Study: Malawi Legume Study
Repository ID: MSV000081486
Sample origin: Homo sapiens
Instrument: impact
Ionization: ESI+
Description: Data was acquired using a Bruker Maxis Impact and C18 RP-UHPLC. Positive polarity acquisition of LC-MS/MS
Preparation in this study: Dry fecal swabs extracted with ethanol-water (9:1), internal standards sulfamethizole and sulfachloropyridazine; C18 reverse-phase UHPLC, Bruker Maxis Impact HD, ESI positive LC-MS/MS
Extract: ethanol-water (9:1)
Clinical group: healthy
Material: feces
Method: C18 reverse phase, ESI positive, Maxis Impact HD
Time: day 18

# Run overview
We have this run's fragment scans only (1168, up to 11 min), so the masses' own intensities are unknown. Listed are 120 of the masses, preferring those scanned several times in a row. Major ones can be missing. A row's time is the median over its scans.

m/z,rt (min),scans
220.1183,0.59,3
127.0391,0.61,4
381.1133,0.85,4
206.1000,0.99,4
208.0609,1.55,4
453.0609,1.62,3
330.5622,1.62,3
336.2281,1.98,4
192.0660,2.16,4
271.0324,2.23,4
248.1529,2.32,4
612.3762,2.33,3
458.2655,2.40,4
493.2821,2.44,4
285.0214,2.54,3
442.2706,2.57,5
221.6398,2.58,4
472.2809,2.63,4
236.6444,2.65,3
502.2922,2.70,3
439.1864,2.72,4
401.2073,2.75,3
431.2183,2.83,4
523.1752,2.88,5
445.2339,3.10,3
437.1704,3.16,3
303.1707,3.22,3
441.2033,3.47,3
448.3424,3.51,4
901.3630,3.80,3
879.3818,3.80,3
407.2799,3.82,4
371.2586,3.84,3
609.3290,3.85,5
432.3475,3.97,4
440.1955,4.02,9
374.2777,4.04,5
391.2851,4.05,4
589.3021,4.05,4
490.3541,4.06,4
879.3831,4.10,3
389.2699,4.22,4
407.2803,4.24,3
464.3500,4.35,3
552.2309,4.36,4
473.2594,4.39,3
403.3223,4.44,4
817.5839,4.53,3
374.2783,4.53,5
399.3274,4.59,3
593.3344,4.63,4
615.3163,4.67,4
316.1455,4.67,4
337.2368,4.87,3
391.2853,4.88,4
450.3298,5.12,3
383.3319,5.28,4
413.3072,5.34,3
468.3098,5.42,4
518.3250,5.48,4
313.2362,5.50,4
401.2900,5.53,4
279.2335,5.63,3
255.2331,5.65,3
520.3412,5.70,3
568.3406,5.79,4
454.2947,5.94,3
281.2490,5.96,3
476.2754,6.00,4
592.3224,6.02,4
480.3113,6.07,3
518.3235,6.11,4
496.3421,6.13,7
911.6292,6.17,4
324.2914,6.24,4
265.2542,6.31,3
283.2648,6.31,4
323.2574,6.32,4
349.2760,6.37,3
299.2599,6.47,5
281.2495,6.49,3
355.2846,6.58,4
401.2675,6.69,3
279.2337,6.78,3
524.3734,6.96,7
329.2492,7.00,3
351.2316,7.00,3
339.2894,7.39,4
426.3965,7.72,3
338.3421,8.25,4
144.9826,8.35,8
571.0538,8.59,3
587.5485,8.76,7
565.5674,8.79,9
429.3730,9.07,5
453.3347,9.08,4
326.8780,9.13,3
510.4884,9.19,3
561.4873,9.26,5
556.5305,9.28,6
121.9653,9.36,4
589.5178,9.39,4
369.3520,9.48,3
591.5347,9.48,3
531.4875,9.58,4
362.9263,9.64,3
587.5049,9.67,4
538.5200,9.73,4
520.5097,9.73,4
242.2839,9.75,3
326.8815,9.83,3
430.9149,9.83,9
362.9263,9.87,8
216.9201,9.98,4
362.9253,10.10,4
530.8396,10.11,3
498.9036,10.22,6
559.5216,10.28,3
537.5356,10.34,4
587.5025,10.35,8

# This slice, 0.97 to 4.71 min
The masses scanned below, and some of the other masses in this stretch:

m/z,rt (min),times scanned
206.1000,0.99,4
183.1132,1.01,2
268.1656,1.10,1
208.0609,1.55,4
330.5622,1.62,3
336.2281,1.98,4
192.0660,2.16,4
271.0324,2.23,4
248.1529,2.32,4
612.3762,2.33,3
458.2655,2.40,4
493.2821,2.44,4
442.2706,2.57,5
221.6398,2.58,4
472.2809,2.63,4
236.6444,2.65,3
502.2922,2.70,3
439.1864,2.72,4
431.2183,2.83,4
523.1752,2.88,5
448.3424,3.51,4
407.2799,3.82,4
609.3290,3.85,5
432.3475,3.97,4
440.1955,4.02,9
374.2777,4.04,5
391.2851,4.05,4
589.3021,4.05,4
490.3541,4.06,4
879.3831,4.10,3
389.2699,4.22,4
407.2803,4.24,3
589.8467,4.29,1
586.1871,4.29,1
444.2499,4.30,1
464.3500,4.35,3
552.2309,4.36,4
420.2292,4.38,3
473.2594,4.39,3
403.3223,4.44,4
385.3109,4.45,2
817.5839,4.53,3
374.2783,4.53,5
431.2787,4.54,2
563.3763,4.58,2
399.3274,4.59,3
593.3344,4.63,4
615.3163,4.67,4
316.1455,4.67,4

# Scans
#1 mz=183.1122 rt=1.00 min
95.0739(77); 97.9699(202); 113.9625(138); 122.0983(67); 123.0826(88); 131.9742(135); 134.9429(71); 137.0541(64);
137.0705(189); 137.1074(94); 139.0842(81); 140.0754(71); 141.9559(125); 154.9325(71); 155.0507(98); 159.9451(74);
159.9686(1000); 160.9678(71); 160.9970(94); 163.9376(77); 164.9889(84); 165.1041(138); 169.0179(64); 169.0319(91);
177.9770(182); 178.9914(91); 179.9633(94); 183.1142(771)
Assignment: Losses from the precursor: C2H6O to 137.0705.

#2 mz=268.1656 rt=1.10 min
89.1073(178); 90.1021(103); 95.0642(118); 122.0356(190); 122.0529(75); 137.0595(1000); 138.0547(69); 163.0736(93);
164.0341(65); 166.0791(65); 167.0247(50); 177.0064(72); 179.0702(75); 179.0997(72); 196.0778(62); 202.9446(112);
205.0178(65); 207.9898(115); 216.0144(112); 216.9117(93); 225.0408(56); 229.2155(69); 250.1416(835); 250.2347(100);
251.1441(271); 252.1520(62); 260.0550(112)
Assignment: Fragments with one fitting formula: 90.1021 C3H12N3+, 89.1073 C4H13N2+.

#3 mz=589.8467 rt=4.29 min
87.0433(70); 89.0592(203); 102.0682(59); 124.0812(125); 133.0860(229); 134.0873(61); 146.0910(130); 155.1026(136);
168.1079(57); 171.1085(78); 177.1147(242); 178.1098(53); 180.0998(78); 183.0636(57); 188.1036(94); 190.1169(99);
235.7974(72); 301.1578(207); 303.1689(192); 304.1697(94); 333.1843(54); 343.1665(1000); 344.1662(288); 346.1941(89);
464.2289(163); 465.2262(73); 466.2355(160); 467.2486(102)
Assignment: Fragments with one fitting formula: 89.0592 C4H9O2+, 87.0433 C4H7O2+. Commonly read as 89.0592 (polyethylene glycol unit), though other structures fit.

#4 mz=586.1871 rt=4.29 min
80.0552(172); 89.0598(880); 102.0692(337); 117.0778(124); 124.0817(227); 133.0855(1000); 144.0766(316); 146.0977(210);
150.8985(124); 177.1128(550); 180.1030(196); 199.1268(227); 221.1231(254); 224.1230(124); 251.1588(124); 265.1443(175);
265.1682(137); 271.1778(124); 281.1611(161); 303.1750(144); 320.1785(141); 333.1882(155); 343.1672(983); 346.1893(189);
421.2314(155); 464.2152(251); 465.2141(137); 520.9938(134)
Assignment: Fragments with one fitting formula: 146.0977 C10H12N+, 144.0766 C5H10N3O2+, 89.0598 C4H9O2+. Commonly read as 89.0598 (polyethylene glycol unit), though other structures fit.

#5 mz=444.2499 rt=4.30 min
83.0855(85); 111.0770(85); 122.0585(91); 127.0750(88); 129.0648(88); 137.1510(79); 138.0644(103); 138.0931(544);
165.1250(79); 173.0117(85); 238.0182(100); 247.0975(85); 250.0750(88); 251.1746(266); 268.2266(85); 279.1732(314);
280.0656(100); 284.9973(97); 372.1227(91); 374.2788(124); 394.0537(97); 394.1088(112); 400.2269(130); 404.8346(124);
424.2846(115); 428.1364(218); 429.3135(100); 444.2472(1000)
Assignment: Fragments with one fitting formula: 138.0931 C8H12NO+, 83.0855 C6H11+.

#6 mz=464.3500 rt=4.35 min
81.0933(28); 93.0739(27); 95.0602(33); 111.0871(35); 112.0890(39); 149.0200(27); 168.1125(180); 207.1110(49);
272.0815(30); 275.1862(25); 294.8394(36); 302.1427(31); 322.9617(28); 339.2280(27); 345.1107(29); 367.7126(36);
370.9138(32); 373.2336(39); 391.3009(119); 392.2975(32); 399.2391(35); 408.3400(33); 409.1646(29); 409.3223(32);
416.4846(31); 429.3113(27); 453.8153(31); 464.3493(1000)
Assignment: Losses from the precursor: H2O + NH3 to 429.3113.

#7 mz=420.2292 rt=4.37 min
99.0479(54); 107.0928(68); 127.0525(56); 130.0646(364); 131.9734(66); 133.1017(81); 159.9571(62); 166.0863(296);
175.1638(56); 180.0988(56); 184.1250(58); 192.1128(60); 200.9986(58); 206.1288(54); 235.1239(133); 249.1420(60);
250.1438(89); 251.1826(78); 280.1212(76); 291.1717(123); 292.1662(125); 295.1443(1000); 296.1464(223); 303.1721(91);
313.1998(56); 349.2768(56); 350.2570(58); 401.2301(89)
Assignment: Ion formula probably C25H30N3O3+. A better scan would help confirm this.
Fragment ions: m/z 130.0646 C9H8N+; m/z 133.1017 C10H13+; m/z 166.0863 C9H12NO2+; m/z 192.1128 C10H14N3O+; m/z 206.1288 C11H16N3O+; m/z 235.1239 C16H15N2+; m/z 250.1438 C14H20NO3+; m/z 251.1826 C19H23+; m/z 291.1717 C16H23N2O3+; m/z 292.1662 C15H22N3O3+; m/z 295.1443 C18H19N2O2+; m/z 303.1721 C17H23N2O3+

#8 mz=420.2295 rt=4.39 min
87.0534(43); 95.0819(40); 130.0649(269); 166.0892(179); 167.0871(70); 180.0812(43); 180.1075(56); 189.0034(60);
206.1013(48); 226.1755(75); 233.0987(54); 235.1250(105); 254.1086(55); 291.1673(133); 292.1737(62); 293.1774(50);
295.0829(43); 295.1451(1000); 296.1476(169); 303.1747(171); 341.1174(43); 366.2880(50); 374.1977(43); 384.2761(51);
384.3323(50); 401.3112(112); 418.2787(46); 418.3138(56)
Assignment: Likely formula C25H29N3O3 ([M+H]+, ion C25H30N3O3+). A better scan would help confirm this.
Fragment ions: m/z 130.0649 C9H8N+; m/z 167.0871 C13H11+; m/z 180.0812 C13H10N+; m/z 233.0987 C17H13O+; m/z 235.1250 C16H15N2+; m/z 295.1451 C18H19N2O2+; m/z 303.1747 C22H23O+

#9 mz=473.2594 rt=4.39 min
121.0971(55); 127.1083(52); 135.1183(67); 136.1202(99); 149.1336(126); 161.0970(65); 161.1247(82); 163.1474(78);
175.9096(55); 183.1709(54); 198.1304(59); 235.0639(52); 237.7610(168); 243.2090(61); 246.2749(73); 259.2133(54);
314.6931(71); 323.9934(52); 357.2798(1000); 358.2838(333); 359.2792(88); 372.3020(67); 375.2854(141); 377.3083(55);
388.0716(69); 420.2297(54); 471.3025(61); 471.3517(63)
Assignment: Likely formula C24H40O7S ([M+H]+, ion C24H41O7S+).

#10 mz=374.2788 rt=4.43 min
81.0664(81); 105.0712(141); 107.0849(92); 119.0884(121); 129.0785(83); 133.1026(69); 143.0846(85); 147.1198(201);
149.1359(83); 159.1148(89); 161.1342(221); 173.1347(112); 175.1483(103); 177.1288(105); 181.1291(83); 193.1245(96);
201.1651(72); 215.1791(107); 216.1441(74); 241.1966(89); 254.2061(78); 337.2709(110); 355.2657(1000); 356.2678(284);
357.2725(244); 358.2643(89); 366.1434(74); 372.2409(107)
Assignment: Fragments with one fitting formula: 161.1342 C12H17+, 133.1026 C10H13+, 105.0712 C8H9+. Candidate ion formulas, none certain: C22H36N3O2+, score 0.15.

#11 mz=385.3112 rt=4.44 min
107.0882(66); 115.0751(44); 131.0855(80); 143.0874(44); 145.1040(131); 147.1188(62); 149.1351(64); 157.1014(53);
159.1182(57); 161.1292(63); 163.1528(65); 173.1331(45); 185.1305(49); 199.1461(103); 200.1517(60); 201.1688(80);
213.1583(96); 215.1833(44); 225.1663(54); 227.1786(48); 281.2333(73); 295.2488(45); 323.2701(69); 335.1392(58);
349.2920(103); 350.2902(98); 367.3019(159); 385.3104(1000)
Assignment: Composition C26H41O2+; not identified further.

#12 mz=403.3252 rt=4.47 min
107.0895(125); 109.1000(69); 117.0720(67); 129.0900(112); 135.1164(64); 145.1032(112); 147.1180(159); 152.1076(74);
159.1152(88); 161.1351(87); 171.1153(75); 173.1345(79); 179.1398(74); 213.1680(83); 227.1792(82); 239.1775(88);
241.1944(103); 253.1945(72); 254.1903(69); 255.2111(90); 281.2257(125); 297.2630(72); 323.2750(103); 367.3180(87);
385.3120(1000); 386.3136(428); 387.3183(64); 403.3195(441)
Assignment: Ion formula probably C26H43O3+.
Fragment ions: m/z 135.1164 C10H15+; m/z 147.1180 C11H15+; m/z 173.1345 C13H17+; m/z 227.1792 C17H23+; m/z 241.1944 C18H25+; m/z 255.2111 C19H27+; m/z 323.2750 C24H35+; m/z 385.3120 C26H41O2+ (loss of H2O); m/z 403.3195 precursor

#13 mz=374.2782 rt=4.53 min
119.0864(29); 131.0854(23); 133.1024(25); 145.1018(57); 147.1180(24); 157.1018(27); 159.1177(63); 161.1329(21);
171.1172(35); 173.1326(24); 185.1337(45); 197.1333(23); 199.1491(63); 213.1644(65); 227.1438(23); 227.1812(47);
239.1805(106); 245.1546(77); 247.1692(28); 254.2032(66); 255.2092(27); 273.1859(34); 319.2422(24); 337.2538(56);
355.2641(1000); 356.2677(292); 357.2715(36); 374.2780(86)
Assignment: Candidate ion formulas, none certain: C22H36N3O2+, score 0.66. Top candidate: [M+H]+ of C22H35N3O2. Under C22H36N3O2+: fragment formulas: 245.1546 C16H21O2+, 239.1805 C18H23+, 227.1812 C17H23+, 213.1644 C16H21+, 199.1491 C15H19+, 185.1337 C14H17+, 159.1177 C12H15+, 145.1018 C11H13+.

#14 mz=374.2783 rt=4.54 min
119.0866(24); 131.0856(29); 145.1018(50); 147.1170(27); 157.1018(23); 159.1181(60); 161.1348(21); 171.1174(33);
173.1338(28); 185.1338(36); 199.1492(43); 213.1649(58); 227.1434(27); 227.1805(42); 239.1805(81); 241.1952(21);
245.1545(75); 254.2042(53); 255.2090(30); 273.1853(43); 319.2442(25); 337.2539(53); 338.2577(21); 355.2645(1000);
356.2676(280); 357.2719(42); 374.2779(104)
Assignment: Fragments with one fitting formula: 159.1181 C12H15+. Candidate ion formulas, none certain: C22H36N3O2+, score 0.17.

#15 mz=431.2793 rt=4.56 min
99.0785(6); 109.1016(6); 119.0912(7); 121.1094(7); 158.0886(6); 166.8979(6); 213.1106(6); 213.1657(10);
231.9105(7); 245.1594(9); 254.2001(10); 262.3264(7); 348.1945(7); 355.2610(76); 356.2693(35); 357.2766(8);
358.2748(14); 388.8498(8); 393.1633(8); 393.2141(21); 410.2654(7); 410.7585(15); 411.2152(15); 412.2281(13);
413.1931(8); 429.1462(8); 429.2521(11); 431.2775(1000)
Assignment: Ion formula probably C24H40NaO5+. A better scan would help confirm this.
Fragment ions: m/z 109.1016 C8H13+; m/z 213.1106 C9H18NaO4+; m/z 213.1657 C16H21+; m/z 355.2610 C22H36NaO2+ (loss of C2H4O3); m/z 357.2766 C22H38NaO2+ (loss of C2H2O3); m/z 431.2775 precursor

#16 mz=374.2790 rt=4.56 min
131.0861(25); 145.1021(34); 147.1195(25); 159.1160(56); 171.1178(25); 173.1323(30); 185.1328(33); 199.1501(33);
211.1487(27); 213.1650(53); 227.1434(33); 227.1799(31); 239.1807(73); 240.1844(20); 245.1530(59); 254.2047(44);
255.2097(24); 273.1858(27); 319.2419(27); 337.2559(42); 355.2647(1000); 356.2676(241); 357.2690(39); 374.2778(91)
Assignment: Candidate ion formulas, none certain: C22H36N3O2+, score 0.15.

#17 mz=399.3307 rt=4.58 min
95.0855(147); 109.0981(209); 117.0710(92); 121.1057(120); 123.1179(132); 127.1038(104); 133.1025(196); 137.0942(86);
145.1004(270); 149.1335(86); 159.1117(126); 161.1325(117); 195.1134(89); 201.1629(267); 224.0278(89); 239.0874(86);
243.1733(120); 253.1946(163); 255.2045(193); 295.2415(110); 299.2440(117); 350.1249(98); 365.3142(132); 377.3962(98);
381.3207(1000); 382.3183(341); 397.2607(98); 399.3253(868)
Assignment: Composition C27H43O2+; not identified further. A better scan would help confirm this.

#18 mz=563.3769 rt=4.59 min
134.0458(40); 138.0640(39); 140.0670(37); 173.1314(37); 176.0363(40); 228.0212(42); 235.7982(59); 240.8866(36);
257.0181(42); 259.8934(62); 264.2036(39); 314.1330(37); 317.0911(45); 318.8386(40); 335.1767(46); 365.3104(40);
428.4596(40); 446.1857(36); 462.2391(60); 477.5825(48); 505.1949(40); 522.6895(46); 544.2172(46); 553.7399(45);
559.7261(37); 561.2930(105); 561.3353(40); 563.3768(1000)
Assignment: Ion formula probably C27H56NaO10+. Another ion of the same compound would help confirm this.

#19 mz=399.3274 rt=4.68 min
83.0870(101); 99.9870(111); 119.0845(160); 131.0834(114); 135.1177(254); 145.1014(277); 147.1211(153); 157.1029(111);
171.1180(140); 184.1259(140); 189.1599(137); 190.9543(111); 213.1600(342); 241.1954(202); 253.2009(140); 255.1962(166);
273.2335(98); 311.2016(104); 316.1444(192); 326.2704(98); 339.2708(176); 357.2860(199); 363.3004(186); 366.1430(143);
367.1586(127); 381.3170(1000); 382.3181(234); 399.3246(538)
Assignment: Composition C27H43O2+; not identified further.

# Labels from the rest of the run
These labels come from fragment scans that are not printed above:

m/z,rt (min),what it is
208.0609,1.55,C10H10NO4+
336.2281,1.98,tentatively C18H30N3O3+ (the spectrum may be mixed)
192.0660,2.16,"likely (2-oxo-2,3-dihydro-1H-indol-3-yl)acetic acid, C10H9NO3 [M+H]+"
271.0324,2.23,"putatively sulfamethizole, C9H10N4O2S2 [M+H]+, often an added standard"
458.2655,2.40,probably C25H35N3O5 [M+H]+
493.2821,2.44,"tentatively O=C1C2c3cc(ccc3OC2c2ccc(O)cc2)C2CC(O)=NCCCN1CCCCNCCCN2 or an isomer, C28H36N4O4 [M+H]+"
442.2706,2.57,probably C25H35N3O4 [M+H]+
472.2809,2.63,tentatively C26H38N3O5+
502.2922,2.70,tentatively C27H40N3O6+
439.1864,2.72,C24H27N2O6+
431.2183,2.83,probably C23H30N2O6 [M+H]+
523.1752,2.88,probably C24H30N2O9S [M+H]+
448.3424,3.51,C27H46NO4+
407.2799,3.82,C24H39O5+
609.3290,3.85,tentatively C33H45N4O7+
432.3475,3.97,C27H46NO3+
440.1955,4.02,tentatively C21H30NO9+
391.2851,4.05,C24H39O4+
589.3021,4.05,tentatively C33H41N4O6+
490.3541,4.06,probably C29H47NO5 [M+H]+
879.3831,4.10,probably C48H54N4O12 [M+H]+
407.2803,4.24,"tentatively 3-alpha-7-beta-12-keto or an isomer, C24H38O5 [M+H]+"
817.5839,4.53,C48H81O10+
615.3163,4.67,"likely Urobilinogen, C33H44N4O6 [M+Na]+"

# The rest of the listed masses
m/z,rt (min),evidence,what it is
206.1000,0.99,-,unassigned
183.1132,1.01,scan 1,unassigned
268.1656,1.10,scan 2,unassigned
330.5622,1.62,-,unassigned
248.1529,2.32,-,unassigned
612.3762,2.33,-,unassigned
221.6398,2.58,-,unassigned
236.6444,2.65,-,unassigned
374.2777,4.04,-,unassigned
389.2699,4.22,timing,probably [M+H-H2O]+ of the molecule that gives 407.2803 (tentatively 3-alpha-7-beta-12-keto or an isomer)
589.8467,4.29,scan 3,unassigned
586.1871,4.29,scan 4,unassigned
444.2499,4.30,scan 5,unassigned
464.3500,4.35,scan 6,unassigned
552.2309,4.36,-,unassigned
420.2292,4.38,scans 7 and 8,probably C25H29N3O3 [M+H]+
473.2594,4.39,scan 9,probably C24H40O7S [M+H]+
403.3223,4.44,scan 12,tentatively C26H43O3+
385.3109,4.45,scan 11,probably C26H41O2+
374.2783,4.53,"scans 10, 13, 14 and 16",unassigned
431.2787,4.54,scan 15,tentatively C24H40NaO5+
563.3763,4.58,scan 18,tentatively C27H56NaO10+
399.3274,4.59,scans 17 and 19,probably C27H43O2+
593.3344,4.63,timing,probably [M+H]+ of the molecule that gives 615.3163 (likely Urobilinogen)
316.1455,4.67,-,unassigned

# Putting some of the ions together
- At 4.24 min, 2 masses probably come from one molecule, tentatively 3-alpha-7-beta-12-keto or an isomer (C24H38O5): 407.2803 [M+H]+ and 389.2699 [M+H-H2O]+.
- At 4.67 min, 2 masses probably come from one molecule, likely Urobilinogen (C33H44N4O6): 615.3163 [M+Na]+ and 593.3344 [M+H]+.